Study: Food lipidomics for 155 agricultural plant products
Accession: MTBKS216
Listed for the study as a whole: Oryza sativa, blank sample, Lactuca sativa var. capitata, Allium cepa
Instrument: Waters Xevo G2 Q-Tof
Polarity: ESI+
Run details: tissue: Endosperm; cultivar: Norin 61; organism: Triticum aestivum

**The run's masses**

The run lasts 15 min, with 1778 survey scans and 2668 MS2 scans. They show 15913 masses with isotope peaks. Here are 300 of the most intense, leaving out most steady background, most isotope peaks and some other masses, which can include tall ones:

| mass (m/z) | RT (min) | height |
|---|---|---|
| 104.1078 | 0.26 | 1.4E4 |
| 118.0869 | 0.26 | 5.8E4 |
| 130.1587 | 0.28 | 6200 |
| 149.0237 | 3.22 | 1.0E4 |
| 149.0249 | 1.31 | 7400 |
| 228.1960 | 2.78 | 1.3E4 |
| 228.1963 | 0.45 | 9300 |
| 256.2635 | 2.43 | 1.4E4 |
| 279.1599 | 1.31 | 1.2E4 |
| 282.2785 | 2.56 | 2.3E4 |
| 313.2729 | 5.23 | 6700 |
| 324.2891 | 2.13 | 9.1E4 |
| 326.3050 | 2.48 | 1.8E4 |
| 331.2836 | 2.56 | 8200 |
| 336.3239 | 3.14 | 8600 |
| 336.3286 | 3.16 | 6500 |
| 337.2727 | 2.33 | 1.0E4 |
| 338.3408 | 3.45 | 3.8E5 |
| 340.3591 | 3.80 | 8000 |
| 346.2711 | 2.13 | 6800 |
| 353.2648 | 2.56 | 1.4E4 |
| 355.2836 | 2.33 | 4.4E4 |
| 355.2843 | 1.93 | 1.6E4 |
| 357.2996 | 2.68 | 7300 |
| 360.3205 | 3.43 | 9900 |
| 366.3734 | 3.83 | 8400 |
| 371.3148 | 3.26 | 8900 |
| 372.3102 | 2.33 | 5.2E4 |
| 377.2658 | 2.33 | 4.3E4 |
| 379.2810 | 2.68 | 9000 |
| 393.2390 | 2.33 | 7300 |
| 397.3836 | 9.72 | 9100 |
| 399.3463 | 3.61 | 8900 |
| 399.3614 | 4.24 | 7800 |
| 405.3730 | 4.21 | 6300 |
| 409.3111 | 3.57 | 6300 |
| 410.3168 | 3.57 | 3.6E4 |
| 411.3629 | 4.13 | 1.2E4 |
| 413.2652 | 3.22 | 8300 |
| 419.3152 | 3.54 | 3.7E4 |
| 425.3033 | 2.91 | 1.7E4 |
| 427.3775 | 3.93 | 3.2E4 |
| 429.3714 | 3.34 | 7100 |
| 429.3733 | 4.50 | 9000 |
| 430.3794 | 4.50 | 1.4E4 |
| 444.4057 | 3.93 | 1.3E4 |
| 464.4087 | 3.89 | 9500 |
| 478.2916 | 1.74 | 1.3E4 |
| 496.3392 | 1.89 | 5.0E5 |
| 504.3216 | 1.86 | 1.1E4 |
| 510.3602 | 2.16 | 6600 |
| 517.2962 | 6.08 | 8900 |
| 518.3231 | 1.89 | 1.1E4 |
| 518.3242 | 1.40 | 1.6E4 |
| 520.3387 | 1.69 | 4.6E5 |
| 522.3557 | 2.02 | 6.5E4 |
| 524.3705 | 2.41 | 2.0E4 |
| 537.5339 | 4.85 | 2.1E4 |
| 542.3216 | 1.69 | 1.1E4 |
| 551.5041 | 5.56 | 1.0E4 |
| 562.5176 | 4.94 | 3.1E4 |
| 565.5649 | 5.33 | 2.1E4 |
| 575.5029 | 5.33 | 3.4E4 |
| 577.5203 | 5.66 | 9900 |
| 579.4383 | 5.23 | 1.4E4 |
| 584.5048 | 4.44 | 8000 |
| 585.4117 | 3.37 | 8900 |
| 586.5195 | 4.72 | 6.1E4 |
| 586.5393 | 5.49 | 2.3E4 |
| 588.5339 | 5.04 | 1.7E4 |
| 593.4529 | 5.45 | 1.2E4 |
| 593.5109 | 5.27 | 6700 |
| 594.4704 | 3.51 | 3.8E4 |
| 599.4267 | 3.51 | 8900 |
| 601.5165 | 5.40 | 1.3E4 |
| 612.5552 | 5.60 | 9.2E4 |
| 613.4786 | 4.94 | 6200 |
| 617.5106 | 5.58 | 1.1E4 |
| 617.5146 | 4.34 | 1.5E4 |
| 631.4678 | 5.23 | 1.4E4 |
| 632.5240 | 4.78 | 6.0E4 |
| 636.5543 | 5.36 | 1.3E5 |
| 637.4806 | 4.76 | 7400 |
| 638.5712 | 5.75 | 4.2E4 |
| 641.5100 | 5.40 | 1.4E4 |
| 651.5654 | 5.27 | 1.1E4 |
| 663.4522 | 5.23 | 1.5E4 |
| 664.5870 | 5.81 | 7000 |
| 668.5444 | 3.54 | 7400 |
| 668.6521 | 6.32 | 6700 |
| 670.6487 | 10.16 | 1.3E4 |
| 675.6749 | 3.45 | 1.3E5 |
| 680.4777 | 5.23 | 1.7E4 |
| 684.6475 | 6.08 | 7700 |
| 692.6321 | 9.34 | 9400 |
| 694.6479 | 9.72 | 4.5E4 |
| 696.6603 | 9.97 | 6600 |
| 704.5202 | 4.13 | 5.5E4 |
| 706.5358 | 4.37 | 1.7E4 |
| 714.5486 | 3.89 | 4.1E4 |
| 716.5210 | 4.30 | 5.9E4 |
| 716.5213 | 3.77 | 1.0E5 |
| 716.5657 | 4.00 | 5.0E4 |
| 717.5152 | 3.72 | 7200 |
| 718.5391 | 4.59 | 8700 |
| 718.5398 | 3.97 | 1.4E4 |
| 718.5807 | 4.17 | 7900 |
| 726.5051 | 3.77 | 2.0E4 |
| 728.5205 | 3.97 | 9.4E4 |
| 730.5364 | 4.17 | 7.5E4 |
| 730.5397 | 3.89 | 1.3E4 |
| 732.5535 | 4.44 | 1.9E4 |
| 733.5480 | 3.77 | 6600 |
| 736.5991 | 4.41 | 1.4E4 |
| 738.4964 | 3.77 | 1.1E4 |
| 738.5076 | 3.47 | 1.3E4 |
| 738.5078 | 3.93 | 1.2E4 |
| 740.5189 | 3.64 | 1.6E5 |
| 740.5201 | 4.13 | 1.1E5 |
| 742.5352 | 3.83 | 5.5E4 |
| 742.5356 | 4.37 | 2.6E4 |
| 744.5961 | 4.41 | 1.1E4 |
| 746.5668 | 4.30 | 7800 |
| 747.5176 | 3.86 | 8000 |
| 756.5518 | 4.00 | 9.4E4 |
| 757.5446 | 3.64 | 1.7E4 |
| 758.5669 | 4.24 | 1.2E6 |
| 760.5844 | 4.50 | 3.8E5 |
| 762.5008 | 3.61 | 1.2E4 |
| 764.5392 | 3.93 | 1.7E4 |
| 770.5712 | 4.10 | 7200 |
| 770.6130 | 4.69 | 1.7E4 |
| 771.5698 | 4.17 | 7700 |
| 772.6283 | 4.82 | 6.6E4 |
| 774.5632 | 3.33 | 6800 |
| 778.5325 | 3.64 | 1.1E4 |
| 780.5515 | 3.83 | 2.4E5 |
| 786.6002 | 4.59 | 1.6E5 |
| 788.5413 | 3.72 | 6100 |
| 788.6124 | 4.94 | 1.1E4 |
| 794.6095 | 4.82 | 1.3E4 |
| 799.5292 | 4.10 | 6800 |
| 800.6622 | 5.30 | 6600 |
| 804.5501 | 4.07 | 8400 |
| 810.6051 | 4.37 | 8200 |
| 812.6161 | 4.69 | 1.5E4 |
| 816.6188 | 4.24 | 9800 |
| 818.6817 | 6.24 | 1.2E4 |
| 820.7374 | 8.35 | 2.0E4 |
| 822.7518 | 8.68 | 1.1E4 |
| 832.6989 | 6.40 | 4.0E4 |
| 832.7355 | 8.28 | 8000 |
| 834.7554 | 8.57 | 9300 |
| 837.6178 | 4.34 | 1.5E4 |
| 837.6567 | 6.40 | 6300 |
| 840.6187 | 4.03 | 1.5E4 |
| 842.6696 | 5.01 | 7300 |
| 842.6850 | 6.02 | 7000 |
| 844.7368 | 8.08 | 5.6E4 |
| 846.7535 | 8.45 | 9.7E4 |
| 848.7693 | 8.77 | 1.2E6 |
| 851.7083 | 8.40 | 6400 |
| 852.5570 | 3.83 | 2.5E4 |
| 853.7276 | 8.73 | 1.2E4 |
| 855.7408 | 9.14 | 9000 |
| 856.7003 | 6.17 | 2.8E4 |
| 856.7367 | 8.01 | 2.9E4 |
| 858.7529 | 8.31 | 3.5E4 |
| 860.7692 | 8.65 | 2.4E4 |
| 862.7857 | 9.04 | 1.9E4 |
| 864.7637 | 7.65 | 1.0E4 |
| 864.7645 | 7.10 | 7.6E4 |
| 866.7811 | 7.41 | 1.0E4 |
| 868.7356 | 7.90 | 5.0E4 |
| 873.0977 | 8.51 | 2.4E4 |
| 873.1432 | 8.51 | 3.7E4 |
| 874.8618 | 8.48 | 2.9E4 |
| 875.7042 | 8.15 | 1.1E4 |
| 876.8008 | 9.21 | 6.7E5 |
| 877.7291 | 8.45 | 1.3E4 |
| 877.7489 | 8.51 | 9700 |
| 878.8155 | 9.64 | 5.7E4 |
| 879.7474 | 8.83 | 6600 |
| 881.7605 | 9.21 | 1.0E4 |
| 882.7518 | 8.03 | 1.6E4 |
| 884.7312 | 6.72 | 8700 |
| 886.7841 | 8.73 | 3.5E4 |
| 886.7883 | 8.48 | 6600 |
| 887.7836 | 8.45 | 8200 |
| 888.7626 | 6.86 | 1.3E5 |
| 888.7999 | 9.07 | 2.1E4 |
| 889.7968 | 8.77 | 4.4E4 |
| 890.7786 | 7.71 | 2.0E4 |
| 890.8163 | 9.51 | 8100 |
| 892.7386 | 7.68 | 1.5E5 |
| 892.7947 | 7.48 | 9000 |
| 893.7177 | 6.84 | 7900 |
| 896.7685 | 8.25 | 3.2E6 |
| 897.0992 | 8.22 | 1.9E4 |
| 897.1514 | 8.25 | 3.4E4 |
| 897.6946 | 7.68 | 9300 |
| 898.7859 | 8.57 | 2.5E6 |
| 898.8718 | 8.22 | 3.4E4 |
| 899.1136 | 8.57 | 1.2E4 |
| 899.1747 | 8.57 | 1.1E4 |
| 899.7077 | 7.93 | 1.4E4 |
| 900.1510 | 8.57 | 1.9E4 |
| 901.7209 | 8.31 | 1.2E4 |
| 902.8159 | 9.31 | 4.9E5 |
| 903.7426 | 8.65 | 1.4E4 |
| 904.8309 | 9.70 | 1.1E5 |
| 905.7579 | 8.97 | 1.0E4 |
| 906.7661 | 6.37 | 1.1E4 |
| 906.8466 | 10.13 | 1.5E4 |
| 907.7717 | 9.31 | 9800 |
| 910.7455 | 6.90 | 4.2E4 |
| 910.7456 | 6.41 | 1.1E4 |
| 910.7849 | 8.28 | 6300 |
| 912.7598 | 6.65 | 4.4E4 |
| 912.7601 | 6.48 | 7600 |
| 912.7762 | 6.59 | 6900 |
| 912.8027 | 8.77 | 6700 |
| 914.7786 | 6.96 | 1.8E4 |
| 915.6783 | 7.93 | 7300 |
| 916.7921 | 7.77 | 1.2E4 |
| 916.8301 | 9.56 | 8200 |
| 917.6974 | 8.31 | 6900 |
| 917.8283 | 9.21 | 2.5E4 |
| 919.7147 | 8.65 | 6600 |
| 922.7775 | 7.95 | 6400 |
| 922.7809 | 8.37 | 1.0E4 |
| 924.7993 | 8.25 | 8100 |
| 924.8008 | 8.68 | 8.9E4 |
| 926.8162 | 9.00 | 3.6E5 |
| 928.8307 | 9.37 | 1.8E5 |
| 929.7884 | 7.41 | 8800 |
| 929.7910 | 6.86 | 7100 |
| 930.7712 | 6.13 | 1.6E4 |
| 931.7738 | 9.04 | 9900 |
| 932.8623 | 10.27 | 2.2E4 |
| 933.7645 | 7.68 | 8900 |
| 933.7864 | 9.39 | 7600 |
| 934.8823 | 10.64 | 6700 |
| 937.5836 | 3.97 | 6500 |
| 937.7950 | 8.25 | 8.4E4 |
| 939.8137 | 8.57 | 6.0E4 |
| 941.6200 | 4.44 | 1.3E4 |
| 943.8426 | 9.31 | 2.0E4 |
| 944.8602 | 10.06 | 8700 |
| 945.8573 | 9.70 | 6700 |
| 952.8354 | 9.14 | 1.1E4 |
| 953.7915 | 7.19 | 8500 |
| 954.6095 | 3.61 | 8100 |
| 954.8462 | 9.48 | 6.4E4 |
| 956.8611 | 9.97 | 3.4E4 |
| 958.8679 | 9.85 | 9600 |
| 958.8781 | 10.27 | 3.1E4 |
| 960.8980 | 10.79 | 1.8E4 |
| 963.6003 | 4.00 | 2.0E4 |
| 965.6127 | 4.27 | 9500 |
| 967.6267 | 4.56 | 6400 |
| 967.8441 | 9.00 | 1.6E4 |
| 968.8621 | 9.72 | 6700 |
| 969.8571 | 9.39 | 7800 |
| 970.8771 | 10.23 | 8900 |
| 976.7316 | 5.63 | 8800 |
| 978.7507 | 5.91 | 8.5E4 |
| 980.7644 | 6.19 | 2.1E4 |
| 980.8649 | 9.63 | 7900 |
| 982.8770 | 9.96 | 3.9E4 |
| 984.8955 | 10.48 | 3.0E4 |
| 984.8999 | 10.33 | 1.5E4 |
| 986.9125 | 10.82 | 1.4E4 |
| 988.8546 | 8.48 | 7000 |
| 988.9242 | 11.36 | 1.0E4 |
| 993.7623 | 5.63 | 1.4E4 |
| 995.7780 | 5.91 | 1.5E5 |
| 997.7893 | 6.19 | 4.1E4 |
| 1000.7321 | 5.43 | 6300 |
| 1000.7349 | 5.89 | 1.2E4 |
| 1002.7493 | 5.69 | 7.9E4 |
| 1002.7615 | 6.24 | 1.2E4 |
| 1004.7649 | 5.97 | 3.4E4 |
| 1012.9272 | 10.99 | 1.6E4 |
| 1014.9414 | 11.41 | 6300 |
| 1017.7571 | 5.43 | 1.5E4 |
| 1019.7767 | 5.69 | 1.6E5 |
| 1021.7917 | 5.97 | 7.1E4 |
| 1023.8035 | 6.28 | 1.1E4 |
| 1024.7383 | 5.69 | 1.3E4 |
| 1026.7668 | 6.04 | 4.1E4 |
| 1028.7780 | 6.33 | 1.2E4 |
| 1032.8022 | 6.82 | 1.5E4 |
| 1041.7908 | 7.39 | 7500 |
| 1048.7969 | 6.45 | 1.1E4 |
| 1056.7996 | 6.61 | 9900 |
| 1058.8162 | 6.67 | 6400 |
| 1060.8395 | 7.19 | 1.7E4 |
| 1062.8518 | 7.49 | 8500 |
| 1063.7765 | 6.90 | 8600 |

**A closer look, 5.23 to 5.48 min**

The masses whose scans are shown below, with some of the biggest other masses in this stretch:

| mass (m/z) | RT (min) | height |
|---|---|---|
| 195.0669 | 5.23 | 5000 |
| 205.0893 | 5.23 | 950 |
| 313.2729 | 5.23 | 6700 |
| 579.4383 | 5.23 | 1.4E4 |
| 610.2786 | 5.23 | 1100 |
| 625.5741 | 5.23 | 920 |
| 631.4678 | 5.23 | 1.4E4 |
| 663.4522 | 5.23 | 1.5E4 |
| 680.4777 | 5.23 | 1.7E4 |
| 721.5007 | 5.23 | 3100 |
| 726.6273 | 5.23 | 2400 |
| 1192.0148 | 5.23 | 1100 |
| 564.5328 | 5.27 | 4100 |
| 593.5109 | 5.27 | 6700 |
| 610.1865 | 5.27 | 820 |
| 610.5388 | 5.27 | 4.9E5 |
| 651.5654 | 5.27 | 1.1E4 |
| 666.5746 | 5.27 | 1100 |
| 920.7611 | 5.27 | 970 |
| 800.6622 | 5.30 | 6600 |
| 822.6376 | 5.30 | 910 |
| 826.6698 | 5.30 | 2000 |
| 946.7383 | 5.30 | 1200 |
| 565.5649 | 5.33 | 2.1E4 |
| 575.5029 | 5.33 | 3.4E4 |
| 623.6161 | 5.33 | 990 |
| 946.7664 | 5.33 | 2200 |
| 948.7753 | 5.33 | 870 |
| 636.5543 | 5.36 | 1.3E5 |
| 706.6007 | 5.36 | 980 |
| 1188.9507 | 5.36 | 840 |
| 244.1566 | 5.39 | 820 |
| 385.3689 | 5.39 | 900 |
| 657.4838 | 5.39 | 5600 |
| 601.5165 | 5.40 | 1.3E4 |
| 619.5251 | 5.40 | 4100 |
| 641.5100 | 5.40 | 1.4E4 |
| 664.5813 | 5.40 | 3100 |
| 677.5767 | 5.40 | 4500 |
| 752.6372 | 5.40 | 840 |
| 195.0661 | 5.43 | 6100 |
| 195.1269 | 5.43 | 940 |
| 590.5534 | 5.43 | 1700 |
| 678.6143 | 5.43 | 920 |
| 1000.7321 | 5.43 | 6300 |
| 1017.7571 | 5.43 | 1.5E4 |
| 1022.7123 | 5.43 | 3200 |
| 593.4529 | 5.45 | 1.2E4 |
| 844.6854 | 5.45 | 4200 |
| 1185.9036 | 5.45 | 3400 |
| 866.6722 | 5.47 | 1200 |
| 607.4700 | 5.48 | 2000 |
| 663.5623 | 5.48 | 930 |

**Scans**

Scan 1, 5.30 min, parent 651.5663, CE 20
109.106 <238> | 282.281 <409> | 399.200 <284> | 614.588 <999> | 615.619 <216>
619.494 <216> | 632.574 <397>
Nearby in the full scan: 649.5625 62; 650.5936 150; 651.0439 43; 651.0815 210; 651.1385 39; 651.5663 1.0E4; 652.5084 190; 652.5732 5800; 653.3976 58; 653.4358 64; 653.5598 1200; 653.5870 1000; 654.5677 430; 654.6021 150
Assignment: The ion is C39H75N2O5+. Another ion of the same compound would help confirm this. Some main peaks are unassigned, so the spectrum may be mixed.

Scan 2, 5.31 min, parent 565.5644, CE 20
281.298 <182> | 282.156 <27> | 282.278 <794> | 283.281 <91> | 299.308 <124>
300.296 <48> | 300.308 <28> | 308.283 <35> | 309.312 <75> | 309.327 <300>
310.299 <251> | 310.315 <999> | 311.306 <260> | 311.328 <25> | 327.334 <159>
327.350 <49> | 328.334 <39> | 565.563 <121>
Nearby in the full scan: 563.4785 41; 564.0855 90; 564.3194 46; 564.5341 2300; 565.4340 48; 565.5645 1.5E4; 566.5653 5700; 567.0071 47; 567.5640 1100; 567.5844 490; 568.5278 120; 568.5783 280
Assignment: The ion is C36H73N2O2+. This scan alone may not settle the call. (p = 0.98).
Assigned peaks: 565.563 C36H73N2O2+ (precursor); 311.306 C19H39N2O+; 309.327 C20H41N2+; 282.278 C18H36NO+

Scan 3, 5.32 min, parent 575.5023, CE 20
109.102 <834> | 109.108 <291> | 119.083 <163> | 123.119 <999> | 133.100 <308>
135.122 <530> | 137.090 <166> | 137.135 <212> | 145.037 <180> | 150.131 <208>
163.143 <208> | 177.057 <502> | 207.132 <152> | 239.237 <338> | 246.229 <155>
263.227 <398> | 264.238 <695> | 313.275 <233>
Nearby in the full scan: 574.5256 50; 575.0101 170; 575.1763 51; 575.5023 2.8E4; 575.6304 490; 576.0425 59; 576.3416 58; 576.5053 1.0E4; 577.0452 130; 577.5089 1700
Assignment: Tentative composition C37H67O4+.

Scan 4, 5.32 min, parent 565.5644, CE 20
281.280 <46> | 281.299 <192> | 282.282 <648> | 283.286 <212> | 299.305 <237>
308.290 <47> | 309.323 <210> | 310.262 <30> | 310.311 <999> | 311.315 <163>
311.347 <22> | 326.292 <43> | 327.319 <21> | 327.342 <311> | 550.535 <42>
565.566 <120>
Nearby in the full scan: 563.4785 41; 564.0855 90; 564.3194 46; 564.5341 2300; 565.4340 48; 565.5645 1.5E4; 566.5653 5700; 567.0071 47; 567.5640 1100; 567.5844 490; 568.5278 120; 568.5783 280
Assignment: The ion is C36H73N2O2+. This scan alone may not settle the call.

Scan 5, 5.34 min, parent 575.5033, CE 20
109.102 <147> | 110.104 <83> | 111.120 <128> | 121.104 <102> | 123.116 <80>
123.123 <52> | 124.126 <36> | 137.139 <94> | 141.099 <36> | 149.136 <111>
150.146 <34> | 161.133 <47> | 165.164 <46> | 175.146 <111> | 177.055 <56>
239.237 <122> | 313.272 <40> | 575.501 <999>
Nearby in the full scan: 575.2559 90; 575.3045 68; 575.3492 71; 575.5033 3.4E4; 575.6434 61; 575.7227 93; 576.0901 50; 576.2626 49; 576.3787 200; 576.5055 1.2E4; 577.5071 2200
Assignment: Tentative composition C37H67O4+. This scan alone may not settle the call.

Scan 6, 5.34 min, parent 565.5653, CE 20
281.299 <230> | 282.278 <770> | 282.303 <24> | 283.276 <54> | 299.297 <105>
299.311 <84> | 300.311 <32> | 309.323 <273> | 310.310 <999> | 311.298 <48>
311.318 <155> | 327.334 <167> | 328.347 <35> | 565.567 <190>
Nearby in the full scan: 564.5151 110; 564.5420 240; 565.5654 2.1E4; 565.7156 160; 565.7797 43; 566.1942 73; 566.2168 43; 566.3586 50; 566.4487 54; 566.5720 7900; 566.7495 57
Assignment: Tentatively N-[2-(hexadecanoylamino)ethyl]octadecanamide, CCCCCCCCCCCCCCCCCC(=O)NCCNC(=O)CCCCCCCCCCCCCCC or a related isomer (C36H72N2O2, [M+H]+). This scan alone may not settle the call. (p = 0.61).
Assigned peaks: 565.567 C36H73N2O2+ (precursor); 310.310 C20H40NO+; 283.276 C17H35N2O+; 282.278 C18H36NO+

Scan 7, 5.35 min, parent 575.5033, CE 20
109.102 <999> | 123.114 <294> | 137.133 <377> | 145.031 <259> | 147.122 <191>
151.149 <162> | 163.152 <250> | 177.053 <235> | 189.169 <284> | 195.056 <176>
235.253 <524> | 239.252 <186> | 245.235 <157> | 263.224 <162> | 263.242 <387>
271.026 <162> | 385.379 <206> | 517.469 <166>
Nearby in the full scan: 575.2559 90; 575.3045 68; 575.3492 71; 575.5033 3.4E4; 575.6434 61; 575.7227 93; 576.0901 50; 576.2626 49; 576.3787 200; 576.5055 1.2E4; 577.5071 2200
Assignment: Tentative composition C37H67O4+. This scan alone may not settle the call.

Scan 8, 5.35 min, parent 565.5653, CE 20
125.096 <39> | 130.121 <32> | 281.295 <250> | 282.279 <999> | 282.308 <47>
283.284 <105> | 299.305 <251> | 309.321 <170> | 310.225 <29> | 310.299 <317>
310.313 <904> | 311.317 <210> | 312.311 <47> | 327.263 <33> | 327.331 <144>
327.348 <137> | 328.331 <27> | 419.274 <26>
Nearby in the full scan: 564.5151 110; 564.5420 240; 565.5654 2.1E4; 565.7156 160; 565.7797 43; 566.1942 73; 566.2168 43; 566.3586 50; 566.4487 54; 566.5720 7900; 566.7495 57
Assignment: [M+H]+ of C36H72N2O2; probably N-[2-(hexadecanoylamino)ethyl]octadecanamide, CCCCCCCCCCCCCCCCCC(=O)NCCNC(=O)CCCCCCCCCCCCCCC or a near isomer. (p = 0.72).
Assigned peaks: 299.305 C18H39N2O+; 282.279 C18H36NO+; 281.295 C18H37N2+

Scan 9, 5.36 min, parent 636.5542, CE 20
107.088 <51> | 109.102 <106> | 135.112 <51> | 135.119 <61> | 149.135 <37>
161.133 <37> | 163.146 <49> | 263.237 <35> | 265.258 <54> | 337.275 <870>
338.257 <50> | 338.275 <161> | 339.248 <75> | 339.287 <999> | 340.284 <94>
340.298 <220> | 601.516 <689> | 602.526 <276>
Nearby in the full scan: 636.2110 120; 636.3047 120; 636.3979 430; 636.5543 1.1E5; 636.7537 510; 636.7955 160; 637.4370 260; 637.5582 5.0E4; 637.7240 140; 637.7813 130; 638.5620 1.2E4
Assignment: The ion is C39H74NO5+. (p = 1.00).
Assigned peaks: 602.526 C39H70O4+•; 601.516 C39H69O4+; 340.298 C24H38N+; 340.284 C20H38NO3+; 337.275 C21H37O3+; 109.102 C8H13+

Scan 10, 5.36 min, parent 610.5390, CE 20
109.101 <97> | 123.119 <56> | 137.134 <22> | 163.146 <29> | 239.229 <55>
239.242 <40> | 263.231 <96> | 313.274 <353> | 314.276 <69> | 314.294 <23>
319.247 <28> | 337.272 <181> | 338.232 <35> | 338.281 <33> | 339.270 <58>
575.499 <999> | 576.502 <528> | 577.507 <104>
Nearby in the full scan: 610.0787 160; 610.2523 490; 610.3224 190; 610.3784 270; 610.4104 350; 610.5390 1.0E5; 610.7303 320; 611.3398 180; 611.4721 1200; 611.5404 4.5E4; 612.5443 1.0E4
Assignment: The ion is C37H72NO5+. This scan alone may not settle the call.

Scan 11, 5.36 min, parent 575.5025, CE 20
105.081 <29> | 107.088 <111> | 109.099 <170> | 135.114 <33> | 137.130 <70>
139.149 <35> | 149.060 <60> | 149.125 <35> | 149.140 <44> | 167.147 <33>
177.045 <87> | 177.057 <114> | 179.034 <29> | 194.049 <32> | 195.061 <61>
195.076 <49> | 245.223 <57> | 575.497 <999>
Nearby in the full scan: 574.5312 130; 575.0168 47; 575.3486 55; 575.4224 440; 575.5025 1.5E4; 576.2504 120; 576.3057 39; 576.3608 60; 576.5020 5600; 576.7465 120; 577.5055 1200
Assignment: Low-mass fragments fit 149.140 C5H17N4O+, 139.149 C10H19+. No formula scored well. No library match.

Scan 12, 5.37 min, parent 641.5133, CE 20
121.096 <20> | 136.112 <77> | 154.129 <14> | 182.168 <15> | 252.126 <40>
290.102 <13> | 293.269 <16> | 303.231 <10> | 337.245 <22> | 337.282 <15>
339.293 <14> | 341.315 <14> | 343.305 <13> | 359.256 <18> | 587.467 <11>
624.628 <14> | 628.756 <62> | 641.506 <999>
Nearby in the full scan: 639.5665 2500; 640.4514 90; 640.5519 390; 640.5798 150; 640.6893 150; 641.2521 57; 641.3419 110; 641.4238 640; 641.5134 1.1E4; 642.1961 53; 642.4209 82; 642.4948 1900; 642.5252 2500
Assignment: Appears at about the same time as scan 9, and together they fit one molecule, C39H70O5, as [M+NH4]+ there and [M+Na]+ here. Going by this scan only: Low-mass fragments fit 136.112 C9H14N+, 121.096 C4H13N2O2+. No formula scored well. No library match.

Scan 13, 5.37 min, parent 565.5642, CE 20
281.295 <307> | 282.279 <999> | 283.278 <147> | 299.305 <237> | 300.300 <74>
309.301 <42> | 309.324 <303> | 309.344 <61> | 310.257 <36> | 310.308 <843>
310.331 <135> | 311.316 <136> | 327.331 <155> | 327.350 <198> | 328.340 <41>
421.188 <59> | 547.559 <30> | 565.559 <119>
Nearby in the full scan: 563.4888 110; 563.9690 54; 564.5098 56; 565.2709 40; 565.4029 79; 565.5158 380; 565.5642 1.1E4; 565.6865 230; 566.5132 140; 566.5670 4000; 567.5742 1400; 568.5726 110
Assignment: Tentatively N-[2-(hexadecanoylamino)ethyl]octadecanamide, CCCCCCCCCCCCCCCCCC(=O)NCCNC(=O)CCCCCCCCCCCCCCC or a related isomer (C36H72N2O2, [M+H]+). This scan alone may not settle the call. (p = 0.61).
Assigned peaks: 299.305 C18H39N2O+; 282.279 C18H36NO+; 281.295 C18H37N2+

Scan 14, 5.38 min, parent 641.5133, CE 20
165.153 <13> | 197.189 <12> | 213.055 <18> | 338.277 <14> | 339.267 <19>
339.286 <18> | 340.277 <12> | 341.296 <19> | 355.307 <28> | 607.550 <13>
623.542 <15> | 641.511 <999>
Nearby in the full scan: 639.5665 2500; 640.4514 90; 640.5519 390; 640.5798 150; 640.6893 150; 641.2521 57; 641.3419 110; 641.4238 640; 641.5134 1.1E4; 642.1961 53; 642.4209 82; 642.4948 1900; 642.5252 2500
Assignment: Elutes with scan 9, and together they fit one molecule, C39H70O5, as [M+NH4]+ there and [M+Na]+ here. So this ion is probably C39H70NaO5+.

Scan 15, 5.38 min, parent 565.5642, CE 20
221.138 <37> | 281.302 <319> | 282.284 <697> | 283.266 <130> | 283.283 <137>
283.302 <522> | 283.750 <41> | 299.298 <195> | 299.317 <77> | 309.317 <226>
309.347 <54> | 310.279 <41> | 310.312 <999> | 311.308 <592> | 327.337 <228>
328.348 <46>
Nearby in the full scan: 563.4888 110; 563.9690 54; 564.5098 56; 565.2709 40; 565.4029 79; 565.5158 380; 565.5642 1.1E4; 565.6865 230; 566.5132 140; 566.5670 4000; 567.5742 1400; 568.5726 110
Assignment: The ion is C36H73N2O2+. This scan alone may not settle the call.

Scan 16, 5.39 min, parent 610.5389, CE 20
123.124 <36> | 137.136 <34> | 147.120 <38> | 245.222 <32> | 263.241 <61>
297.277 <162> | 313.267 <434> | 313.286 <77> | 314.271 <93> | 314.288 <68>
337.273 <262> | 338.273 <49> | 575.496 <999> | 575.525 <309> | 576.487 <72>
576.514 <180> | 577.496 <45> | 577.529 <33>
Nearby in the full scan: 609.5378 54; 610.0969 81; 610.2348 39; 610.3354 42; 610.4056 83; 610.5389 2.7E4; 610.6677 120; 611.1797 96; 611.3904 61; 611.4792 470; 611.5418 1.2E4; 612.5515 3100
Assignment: The ion is C37H72NO5+. This scan alone may not settle the call.

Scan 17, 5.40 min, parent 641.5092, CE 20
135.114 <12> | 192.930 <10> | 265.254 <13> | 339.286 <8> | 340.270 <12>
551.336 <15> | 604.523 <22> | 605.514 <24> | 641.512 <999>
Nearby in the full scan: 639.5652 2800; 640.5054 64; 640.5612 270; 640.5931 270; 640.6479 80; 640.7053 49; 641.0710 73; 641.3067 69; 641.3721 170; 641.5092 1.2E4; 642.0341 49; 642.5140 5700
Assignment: Comes out with scan 9, and the two masses fit one molecule, C39H70O5, as [M+NH4]+ there and [M+Na]+ here. The ion is then C39H70NaO5+.

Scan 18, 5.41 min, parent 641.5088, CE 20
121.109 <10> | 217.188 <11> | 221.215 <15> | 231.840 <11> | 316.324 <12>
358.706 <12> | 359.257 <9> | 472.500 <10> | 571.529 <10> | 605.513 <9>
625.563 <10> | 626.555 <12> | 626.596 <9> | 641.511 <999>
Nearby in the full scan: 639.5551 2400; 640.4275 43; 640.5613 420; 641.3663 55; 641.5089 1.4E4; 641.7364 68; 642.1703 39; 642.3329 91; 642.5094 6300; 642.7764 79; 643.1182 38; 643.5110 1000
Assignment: Elutes with scan 9, and the two masses fit one molecule, C39H70O5, as [M+NH4]+ there and [M+Na]+ here. The ion is then C39H70NaO5+.

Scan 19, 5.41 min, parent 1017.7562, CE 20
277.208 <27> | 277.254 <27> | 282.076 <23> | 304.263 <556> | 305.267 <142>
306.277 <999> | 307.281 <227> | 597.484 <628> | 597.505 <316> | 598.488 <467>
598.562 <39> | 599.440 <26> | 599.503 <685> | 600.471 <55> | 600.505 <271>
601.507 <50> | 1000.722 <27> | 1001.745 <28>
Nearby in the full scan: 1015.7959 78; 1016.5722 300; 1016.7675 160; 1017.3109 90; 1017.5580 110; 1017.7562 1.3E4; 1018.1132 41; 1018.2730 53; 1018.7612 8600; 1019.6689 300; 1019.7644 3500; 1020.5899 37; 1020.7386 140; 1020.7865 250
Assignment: Likely formula C59H102NO9P ([M+NH4]+, ion C59H106N2O9P+). (p = 0.74).
Chance of each structure for C59H102NO9P [M+NH4]+: CCC=CCC=CCC=CCCCCCCCC(=O)OCC(COP(=O)(O)OCCNC(=O)CCCCCCCC=CCC=CCCCCC)OC(=O)CCCCCCCC=CCC=CCCCCC: 23%; none of these: 77%
Assigned peaks: 306.277 C20H36NO+; 304.263 C20H34NO+

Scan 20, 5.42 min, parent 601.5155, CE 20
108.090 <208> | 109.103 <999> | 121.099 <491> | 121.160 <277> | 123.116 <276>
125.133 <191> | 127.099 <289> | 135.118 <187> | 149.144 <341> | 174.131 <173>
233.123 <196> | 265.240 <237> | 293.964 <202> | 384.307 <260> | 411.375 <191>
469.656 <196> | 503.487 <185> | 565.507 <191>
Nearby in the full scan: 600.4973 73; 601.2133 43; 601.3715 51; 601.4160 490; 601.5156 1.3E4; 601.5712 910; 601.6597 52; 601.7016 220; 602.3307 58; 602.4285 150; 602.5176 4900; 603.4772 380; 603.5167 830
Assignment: Appears at about the same time as scan 9, whose fragments include this mass, so it may be a piece formed before the scan. Without that clue: Low-mass fragments fit 135.118 C10H15+, 125.133 C9H17+. No formula scored well. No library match.

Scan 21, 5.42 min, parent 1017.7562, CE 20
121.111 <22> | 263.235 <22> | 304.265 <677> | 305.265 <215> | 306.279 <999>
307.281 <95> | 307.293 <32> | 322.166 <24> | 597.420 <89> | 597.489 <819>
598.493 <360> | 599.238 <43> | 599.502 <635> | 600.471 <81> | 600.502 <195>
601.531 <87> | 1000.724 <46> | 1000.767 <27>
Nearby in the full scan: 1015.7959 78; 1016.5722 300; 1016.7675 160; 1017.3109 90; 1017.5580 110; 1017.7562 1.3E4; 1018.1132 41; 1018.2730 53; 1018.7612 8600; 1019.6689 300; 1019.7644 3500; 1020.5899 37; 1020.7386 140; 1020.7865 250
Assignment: Likely formula C59H102NO9P ([M+NH4]+, ion C59H106N2O9P+). (p = 0.74).
Chance of each structure for C59H102NO9P [M+NH4]+: CCC=CCC=CCC=CCCCCCCCC(=O)OCC(COP(=O)(O)OCCNC(=O)CCCCCCCC=CCC=CCCCCC)OC(=O)CCCCCCCC=CCC=CCCCCC: 23%; none of these: 77%
Assigned peaks: 306.279 C20H36NO+; 304.265 C20H34NO+

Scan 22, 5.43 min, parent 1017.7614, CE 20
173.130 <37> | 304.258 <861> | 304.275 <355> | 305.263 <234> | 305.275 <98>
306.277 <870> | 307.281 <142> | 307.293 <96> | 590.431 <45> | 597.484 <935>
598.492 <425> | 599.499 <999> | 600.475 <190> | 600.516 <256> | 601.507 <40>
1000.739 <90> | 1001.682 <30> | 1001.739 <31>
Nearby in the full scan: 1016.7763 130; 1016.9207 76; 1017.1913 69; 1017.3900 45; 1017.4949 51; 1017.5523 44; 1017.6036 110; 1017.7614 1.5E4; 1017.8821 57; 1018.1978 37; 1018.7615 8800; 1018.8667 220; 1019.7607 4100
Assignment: Likely formula C59H102NO9P ([M+NH4]+, ion C59H106N2O9P+). (p = 0.72).
Chance of each structure for C59H102NO9P [M+NH4]+: CCC=CCC=CCC=CCCCCCCCC(=O)OCC(COP(=O)(O)OCCNC(=O)CCCCCCCC=CCC=CCCCCC)OC(=O)CCCCCCCC=CCC=CCCCCC: 23%; none of these: 77%
Assigned peaks: 1000.739 C59H103NO9P+; 600.475 C34H67NO5P+; 306.277 C20H36NO+

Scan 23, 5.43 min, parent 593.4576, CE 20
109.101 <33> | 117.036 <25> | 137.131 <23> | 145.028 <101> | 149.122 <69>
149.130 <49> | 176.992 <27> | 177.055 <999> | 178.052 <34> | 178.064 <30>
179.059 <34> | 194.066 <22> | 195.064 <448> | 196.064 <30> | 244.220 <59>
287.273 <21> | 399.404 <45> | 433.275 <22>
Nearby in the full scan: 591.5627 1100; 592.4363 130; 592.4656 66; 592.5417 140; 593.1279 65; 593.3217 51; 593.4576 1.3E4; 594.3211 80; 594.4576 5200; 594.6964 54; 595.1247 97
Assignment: Tentative composition C39H61O4+. (p = 0.81).
Assigned peaks: 195.064 C10H11O4+; 177.055 C10H9O3+; 145.028 C9H5O2+

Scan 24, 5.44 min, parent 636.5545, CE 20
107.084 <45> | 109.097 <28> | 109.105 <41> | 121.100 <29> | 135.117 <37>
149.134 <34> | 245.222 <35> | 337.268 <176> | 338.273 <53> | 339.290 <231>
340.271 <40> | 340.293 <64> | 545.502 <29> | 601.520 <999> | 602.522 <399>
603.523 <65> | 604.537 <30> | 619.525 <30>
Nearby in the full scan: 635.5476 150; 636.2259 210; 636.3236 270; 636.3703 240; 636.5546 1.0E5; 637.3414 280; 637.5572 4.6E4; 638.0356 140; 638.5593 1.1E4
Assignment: Tentative composition C39H74NO5+.
Assigned peaks: 601.520 C39H69O4+; 339.290 C21H39O3+

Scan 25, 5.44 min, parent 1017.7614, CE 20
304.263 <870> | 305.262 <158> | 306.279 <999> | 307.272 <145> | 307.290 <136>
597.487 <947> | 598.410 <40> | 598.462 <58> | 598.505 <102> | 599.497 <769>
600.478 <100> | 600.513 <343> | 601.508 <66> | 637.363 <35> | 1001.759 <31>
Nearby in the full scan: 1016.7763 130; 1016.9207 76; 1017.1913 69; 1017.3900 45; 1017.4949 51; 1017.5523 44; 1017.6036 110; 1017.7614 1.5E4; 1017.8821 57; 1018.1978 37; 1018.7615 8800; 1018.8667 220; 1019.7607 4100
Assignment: Likely formula C59H102NO9P ([M+NH4]+, ion C59H106N2O9P+). (p = 0.72).
Chance of each structure for C59H102NO9P [M+NH4]+: CCC=CCC=CCC=CCCCCCCCC(=O)OCC(COP(=O)(O)OCCNC(=O)CCCCCCCC=CCC=CCCCCC)OC(=O)CCCCCCCC=CCC=CCCCCC: 23%; none of these: 77%
Assigned peaks: 598.505 C35H68NO6+; 306.279 C20H36NO+; 304.263 C20H34NO+

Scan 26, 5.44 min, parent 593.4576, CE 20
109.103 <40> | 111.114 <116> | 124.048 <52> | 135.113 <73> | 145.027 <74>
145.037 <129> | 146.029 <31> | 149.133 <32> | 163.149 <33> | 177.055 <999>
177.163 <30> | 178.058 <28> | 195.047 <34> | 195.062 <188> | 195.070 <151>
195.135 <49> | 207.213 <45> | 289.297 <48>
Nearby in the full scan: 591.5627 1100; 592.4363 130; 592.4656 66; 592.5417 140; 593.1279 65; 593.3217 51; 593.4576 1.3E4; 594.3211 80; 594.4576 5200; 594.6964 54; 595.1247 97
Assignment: Tentative composition C39H61O4+. This scan alone may not settle the call. (p = 0.79).
Assigned peaks: 177.055 C10H9O3+

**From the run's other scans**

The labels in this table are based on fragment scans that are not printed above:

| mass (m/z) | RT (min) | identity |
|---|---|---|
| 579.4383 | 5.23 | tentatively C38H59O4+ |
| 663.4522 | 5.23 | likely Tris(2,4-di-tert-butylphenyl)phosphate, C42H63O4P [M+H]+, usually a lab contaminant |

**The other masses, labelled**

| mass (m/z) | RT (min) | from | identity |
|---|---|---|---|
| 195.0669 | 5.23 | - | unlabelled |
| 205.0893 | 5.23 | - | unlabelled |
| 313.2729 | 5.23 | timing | probably an in-source fragment of the molecule that gives 610.5388 (C37H68O5) |
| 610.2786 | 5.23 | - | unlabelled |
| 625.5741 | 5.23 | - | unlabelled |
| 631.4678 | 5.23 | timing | probably [M+K]+ of the molecule that gives 610.5388 (C37H68O5) |
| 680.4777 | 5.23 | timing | probably [M+NH4]+ of the molecule that gives 663.4522 (likely Tris(2,4-di-tert-butylphenyl)phosphate), usually a lab contaminant |
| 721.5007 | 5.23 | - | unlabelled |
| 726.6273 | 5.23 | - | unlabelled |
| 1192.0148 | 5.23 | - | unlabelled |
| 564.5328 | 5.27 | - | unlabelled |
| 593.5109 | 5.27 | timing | probably [M+H]+ of the molecule that gives 610.5388 (C37H68O5) |
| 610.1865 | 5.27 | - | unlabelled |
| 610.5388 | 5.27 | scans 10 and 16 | probably C37H72NO5+, which with 593.5109, 631.4678 and 313.2729 fits [M+NH4]+ of C37H68O5 |
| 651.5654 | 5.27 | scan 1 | probably C39H75N2O5+ (the spectrum may be mixed) |
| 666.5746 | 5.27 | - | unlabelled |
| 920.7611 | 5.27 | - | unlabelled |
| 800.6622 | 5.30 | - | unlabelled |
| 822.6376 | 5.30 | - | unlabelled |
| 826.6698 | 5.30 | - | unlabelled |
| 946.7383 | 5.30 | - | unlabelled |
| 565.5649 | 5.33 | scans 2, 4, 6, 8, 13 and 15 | likely N-[2-(hexadecanoylamino)ethyl]octadecanamide or an isomer, C36H72N2O2 [M+H]+, usually a lab contaminant |
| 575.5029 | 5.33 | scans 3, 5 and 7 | tentatively C37H67O4+ |
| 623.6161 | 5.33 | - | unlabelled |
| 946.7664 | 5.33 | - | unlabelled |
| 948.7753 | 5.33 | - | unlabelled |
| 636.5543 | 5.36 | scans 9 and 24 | C39H74NO5+, which with 619.5251, 641.5100, 657.4838 and 601.5165 fits [M+NH4]+ of C39H70O5 |
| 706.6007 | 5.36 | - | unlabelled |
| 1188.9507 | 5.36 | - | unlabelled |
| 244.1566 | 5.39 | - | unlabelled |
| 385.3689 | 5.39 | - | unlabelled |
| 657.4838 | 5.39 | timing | probably [M+K]+ of the molecule that gives 636.5543 (C39H70O5) |
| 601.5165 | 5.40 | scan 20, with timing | probably an in-source fragment of the molecule that gives 636.5543 (C39H70O5) |
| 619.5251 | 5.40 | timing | probably [M+H]+ of the molecule that gives 636.5543 (C39H70O5) |
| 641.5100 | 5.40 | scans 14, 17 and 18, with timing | probably [M+Na]+ of the molecule that gives 636.5543 (C39H70O5) |
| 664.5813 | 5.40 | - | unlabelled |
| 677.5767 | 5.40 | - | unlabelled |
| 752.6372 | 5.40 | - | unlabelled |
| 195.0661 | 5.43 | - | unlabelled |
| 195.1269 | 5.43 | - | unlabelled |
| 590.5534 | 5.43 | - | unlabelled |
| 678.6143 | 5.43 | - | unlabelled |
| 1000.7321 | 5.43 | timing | probably [M+H]+ of the molecule that gives 1017.7571 (C59H102NO9P) |
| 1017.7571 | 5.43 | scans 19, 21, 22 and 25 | probably C59H102NO9P [M+NH4]+ |
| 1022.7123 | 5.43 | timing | probably [M+Na]+ of the molecule that gives 1017.7571 (C59H102NO9P) |
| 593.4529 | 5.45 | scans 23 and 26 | tentatively C39H61O4+ |
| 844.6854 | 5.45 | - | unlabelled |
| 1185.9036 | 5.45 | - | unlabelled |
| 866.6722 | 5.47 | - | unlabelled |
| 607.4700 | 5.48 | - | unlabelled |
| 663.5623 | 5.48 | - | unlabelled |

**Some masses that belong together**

- At 5.23 min, 2 masses probably come from one molecule, likely Tris(2,4-di-tert-butylphenyl)phosphate (C42H63O4P), usually a lab contaminant: 663.4522 [M+H]+ and 680.4777 [M+NH4]+.
- At 5.27 min, 4 masses probably come from one molecule, C37H68O5: 610.5388 [M+NH4]+, 593.5109 [M+H]+, 631.4678 [M+K]+ and 313.2729 fragment.
- At 5.36 min, 5 masses probably come from one molecule, C39H70O5: 636.5543 [M+NH4]+, 619.5251 [M+H]+, 641.5100 [M+Na]+, 657.4838 [M+K]+ and 601.5165 fragment.
- At 5.43 min, 3 masses probably come from one molecule, C59H102NO9P: 1017.7571 [M+NH4]+, 1000.7321 [M+H]+ and 1022.7123 [M+Na]+.